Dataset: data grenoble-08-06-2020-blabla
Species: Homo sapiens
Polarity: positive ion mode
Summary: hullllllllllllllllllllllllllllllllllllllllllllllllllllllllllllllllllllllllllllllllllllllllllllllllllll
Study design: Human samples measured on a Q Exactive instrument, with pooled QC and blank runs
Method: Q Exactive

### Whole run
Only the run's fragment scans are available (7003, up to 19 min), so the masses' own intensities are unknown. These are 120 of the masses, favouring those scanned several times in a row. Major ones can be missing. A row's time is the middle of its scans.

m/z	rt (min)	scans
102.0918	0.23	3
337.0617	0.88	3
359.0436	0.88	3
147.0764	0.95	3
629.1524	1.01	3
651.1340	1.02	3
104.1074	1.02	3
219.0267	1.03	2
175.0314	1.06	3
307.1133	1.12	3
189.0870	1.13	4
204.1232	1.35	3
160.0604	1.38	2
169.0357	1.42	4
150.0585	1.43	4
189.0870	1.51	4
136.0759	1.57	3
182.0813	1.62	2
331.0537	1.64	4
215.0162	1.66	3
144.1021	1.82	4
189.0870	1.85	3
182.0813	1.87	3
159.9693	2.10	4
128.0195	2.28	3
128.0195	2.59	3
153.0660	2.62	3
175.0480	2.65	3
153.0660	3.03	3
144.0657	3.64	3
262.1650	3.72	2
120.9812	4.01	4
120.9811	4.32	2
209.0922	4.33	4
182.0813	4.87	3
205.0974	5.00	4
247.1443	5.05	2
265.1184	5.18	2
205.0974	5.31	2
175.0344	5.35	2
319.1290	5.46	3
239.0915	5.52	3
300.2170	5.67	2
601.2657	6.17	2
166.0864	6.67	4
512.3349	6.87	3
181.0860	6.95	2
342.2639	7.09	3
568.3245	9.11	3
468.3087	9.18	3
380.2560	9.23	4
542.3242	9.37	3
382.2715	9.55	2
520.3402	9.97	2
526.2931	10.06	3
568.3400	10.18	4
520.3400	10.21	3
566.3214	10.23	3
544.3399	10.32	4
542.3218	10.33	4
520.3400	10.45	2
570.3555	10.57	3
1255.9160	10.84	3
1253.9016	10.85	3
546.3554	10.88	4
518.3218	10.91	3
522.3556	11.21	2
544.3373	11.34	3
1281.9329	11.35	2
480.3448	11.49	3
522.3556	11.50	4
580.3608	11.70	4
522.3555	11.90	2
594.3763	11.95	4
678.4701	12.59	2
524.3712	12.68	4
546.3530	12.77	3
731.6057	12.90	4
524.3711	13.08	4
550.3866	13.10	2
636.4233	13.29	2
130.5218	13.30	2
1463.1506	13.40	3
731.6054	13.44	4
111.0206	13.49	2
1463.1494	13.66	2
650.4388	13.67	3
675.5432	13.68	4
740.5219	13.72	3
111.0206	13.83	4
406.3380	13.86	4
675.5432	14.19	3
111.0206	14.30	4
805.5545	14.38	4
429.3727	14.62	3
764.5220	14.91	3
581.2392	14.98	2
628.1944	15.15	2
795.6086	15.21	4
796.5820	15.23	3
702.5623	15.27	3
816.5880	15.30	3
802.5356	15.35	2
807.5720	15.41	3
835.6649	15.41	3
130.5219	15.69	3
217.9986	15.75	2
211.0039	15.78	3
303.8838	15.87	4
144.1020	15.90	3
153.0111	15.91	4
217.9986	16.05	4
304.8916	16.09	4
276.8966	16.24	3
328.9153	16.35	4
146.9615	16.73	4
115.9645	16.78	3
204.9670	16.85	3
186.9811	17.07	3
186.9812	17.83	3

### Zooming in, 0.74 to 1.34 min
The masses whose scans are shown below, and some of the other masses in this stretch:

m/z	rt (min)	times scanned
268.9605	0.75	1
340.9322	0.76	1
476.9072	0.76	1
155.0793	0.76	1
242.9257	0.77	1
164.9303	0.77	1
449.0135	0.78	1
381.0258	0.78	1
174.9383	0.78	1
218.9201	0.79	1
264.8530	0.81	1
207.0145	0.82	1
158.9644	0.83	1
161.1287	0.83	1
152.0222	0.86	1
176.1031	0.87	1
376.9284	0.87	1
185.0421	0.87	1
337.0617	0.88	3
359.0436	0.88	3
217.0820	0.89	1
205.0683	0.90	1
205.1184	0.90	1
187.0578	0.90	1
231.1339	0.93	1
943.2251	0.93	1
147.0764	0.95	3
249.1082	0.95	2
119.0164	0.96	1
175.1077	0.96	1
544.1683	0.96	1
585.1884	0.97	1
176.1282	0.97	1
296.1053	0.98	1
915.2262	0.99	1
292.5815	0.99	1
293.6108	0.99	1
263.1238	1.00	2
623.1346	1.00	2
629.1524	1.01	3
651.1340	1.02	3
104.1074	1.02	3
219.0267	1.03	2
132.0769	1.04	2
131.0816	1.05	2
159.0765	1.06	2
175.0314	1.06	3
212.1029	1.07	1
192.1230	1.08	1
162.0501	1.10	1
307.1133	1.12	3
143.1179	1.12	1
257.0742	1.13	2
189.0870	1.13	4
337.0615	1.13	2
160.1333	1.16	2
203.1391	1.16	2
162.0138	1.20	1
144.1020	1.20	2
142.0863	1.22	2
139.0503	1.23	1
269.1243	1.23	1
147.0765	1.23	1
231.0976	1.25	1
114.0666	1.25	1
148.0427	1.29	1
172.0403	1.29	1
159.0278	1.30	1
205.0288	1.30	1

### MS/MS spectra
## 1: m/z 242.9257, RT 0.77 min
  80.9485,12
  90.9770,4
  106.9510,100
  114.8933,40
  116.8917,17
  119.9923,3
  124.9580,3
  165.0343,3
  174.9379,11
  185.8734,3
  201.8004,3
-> Likely inorganic or metal-containing ion. Estimated probability 0.80.

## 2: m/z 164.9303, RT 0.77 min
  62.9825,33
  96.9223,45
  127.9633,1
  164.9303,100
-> Likely inorganic or metal-containing ion. Estimated probability 0.65.

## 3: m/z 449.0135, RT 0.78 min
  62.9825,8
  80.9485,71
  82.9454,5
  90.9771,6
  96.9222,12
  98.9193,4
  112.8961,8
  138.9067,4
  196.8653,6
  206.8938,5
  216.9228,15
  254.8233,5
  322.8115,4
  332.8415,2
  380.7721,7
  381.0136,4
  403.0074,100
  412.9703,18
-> Likely inorganic or metal-containing ion. Estimated probability 0.80.

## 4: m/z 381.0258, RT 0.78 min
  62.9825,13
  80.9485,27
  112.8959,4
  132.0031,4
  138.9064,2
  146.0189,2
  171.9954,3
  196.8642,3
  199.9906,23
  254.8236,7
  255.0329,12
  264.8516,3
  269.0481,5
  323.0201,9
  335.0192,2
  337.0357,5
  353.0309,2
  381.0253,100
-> Ion formula probably C14H10ClF4N2O4+.

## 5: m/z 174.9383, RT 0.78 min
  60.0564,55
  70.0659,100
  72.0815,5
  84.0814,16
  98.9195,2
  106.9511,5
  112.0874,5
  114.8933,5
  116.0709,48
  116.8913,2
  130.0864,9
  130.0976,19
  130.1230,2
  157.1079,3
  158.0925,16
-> No confident match or formula.

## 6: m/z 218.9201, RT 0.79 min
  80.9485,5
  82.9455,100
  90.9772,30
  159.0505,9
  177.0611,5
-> Ion formula probably C3HCl2F3NaO2+. Estimated probability 0.58.
Candidates for C3HCl2F3O2 [M+Na]+, with the chance of each:
dichloromethyl 2,2,2-trifluoroacetate, O=C(OC(Cl)Cl)C(F)(F)F, p=0.36
not listed, p=0.64

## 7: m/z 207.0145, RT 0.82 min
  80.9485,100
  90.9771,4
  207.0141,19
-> Ion formula probably C5H9KN2NaO3+. This ion alone may not settle the call. Some main peaks are unassigned, so the spectrum may be mixed.

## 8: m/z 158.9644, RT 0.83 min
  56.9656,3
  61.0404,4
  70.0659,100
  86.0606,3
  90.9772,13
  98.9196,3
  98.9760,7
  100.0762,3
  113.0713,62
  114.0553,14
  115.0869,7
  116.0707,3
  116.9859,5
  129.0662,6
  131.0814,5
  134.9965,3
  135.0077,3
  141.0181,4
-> Not annotated.

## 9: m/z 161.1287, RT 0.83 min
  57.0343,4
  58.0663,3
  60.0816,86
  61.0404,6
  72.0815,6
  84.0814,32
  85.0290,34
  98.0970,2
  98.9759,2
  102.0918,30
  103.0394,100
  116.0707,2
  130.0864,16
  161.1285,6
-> Losses from the precursor: CH5N to 130.0864. Assigned product ions: 102.0918 C5H12NO+, 85.0290 C4H5O2+, 84.0814 C5H10N+, 60.0816 C3H10N+. Ion formula probably C7H17N2O2+. Estimated probability 0.59.

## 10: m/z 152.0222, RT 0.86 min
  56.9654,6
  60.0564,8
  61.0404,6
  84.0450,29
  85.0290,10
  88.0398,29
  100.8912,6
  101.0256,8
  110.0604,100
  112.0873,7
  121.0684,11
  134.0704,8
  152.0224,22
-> Ion formula probably C4H7KN3O+. This ion alone may not settle the call.

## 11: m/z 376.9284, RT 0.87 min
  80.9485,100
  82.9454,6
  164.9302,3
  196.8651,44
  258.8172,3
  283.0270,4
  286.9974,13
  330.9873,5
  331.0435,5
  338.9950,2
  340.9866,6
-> Likely inorganic or metal-containing ion. Estimated probability 0.80.

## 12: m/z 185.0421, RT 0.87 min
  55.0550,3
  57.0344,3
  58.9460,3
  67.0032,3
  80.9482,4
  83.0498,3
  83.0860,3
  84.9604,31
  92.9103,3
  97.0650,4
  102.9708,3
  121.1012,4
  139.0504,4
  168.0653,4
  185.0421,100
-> Composition C6H10NaO5+; not identified further. This scan alone may not settle the call.

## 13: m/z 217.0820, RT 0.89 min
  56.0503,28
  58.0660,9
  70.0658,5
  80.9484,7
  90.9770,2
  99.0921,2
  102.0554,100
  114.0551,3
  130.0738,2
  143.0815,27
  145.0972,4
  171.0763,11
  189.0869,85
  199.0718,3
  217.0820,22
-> Losses from the precursor: CO to 189.0869, CH2O2 to 171.0763, C2H2O3 to 143.0815. Ion C8H13N2O5+, likely [M+H]+ of C8H12N2O5; structure open. Estimated probability 0.80. Likely class: Carboxylic acids and derivatives.
Candidates, with the chance of each:
2-[4-(carboxymethyl)-3-oxopiperazin-1-yl]acetic acid, O=C(O)CN1CCN(CC(=O)O)C(=O)C1 as [M+H]+, p=0.29
Ethylenediaminetriacetic acid, O=C(O)CNCCN(CC(=O)O)CC(=O)O as [M+H-H2O]+, p=0.18
not listed, p=0.53

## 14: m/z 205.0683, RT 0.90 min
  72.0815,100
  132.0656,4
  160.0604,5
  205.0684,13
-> Ion formula probably C6H14NaO6+. This ion alone may not settle the call. Some main peaks are unassigned, so the spectrum may be mixed.

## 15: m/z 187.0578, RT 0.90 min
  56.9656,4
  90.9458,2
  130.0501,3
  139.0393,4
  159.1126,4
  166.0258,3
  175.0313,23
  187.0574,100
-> Ion formula probably C6H12NaO5+. This ion alone may not settle the call.

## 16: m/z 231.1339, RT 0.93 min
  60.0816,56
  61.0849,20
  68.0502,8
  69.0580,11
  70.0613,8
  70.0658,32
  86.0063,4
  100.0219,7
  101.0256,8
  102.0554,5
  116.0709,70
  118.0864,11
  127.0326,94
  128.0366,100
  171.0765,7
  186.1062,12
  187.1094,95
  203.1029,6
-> Composition C10H19N2O4+; not identified further. This scan alone may not settle the call. Estimated probability 0.97.

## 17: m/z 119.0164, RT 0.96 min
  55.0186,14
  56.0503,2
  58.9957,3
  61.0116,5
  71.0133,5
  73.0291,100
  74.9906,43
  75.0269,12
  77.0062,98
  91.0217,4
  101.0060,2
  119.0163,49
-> Losses from the precursor: C2H2O to 77.0062, CO2 to 75.0269. Candidate ion formulas, none certain: C4H7O2S+ 0.64. Under C4H7O2S+: peaks explained: 77.0062 C2H5OS+, 74.9906 C2H3OS+, 73.0291 C3H5O2+.

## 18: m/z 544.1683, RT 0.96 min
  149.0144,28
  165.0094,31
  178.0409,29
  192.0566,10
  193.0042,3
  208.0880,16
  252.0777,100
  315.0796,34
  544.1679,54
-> No annotation.

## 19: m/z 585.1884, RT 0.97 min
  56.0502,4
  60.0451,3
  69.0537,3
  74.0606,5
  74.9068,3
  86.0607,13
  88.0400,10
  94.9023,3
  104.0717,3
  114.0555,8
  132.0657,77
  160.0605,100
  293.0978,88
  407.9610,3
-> Fragment formulas: 160.0605 C6H10NO4+, 132.0657 C5H10NO3+. Composition C20H33N4O16+; not identified further. Estimated probability 0.99. Likely class: Carboxylic acids and derivatives.

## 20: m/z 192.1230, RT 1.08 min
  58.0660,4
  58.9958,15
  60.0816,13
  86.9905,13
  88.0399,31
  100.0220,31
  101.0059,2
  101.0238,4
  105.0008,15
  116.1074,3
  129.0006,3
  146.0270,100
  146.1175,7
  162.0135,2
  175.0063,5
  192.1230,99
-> Losses from the precursor: C5H8O4 to 60.0816. Ion formula probably C8H18NO4+. This ion alone may not settle the call. Some main peaks are unassigned, so the spectrum may be mixed.

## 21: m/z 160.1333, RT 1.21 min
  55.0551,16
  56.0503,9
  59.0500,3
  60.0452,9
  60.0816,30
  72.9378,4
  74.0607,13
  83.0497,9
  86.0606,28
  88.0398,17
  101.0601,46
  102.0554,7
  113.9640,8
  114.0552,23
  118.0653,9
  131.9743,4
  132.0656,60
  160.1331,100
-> Losses from the precursor: C3H9N to 101.0601. Assigned ions: 101.0601 C5H9O2+, 88.0398 C3H6NO2+, 86.0606 C4H8NO+, 60.0816 C3H10N+. Composition C8H18NO2+; not identified further. Estimated probability 0.97.

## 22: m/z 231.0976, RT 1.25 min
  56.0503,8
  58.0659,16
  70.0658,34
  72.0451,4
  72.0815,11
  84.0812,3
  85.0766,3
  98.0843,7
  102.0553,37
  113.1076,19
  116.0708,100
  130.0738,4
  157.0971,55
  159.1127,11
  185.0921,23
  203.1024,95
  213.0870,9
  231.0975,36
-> Losses from the precursor: CO to 203.1024, CH2O2 to 185.0921, C2H2O3 to 157.0971, C5H7NO3 to 102.0553. Fragments: 203.1024 C8H15N2O4+, 157.0971 C7H13N2O2+, 116.0708 C5H10NO2+, 102.0553 C4H8NO2+. Ion C9H15N2O5+, likely [M+H]+ of C9H14N2O5; structure open. Estimated probability 0.85. Likely class: Carboxylic acids and derivatives.

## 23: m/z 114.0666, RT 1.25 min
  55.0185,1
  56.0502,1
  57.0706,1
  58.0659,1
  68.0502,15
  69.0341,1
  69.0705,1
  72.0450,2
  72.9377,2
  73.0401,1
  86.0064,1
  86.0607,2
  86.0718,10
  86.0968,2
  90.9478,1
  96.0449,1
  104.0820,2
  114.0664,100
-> Losses from the precursor: CO to 86.0718. Fragments: 86.0718 C3H8N3+, 72.0450 C3H6NO+. Tentatively Creatinine, CN1CC(=O)NC1=N (C4H7N3O, [M+H]+).

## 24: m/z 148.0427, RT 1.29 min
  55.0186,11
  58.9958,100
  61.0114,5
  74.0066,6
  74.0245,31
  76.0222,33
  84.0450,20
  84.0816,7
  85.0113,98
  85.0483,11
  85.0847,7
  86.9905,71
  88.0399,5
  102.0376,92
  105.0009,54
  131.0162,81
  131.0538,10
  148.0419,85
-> Losses from the precursor: NH3 to 131.0162, CH2O2 to 102.0376. Tentatively 2-methyl-1,3-thiazolidine-4-carboxylic acid, CC1NC(C(=O)O)CS1 (C5H9NO2S, [M+H]+). Estimated probability 0.68. Likely class: Carboxylic acids and derivatives.
Candidates for C5H9NO2S [M+H]+, with the chance of each:
2-methyl-1,3-thiazolidine-4-carboxylic acid, CC1NC(C(=O)O)CS1, p=0.68
not listed, p=0.32

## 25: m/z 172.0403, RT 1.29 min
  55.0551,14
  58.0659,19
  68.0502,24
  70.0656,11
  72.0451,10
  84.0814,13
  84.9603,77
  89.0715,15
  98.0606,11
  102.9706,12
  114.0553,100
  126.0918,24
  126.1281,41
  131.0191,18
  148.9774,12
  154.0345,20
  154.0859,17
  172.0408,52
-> Ion formula probably C5H11NNaO2S+. This scan alone may not settle the call. Estimated probability 0.72.

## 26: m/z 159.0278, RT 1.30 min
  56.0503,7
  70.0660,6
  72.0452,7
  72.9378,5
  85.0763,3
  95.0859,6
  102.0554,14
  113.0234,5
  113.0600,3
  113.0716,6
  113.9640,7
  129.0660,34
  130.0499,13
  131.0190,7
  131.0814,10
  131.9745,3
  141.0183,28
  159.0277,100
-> Losses from the precursor: H2O to 141.0183. Ion formula probably C5H4N4NaO+. This ion alone may not settle the call.

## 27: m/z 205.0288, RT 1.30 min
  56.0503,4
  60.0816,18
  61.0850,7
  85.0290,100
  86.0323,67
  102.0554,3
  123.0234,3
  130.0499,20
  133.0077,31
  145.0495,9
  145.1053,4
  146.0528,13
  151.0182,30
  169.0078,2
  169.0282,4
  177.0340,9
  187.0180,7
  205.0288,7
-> Small ions: 130.0499 C5H8NO3+, 85.0290 C4H5O2+.

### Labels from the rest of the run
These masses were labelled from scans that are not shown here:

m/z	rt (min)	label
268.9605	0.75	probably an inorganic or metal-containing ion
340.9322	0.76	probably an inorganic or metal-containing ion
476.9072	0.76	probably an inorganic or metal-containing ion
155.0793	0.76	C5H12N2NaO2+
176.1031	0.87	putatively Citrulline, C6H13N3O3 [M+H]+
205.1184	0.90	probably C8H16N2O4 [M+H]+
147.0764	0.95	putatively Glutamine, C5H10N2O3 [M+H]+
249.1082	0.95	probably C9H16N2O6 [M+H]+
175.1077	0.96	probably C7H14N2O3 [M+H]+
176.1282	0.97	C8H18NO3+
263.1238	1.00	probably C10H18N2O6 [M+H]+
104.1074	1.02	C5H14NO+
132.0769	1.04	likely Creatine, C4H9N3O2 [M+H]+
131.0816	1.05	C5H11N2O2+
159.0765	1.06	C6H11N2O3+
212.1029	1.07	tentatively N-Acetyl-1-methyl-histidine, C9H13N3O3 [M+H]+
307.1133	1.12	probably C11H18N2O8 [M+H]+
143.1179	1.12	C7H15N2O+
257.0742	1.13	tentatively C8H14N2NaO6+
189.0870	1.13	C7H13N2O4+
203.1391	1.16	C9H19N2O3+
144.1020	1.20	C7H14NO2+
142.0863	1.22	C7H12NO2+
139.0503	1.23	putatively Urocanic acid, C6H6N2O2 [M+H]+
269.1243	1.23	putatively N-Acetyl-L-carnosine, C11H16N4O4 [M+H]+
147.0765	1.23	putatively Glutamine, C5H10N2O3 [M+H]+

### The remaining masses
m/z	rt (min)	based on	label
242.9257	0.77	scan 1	probably an inorganic or metal-containing ion
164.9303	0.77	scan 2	probably an inorganic or metal-containing ion
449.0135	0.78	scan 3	probably an inorganic or metal-containing ion
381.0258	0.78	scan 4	tentatively C14H10ClF4N2O4+
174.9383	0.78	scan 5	unknown
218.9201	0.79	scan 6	tentatively C3HCl2F3NaO2+
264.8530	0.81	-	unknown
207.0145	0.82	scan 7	tentatively C5H9KN2NaO3+ (the spectrum may be mixed)
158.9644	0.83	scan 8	unknown
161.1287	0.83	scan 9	tentatively C7H17N2O2+
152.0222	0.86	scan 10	tentatively C4H7KN3O+
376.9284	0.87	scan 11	probably an inorganic or metal-containing ion
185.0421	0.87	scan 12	probably C6H10NaO5+
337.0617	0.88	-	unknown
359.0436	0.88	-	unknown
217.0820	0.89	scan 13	probably C8H12N2O5 [M+H]+
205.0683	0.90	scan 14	tentatively C6H14NaO6+ (the spectrum may be mixed)
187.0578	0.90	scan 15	tentatively C6H12NaO5+
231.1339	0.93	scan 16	probably C10H19N2O4+
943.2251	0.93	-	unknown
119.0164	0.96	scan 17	unknown
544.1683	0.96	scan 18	unknown
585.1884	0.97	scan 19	C20H33N4O16+
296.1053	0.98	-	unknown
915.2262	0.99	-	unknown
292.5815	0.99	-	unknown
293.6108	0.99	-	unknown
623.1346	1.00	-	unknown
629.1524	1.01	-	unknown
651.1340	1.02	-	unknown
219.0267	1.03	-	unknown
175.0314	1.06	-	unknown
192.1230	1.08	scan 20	tentatively C8H18NO4+ (the spectrum may be mixed)
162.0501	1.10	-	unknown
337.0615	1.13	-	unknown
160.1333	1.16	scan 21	C8H18NO2+
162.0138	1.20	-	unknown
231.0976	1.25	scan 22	probably C9H14N2O5 [M+H]+
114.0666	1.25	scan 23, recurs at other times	tentatively Creatinine, C4H7N3O [M+H]+ (perhaps background, or a peak's tail)
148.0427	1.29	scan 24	tentatively 2-methyl-1,3-thiazolidine-4-carboxylic acid, C5H9NO2S [M+H]+
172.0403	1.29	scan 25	tentatively C5H11NNaO2S+
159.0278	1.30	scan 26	tentatively C5H4N4NaO+
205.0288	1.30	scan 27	unknown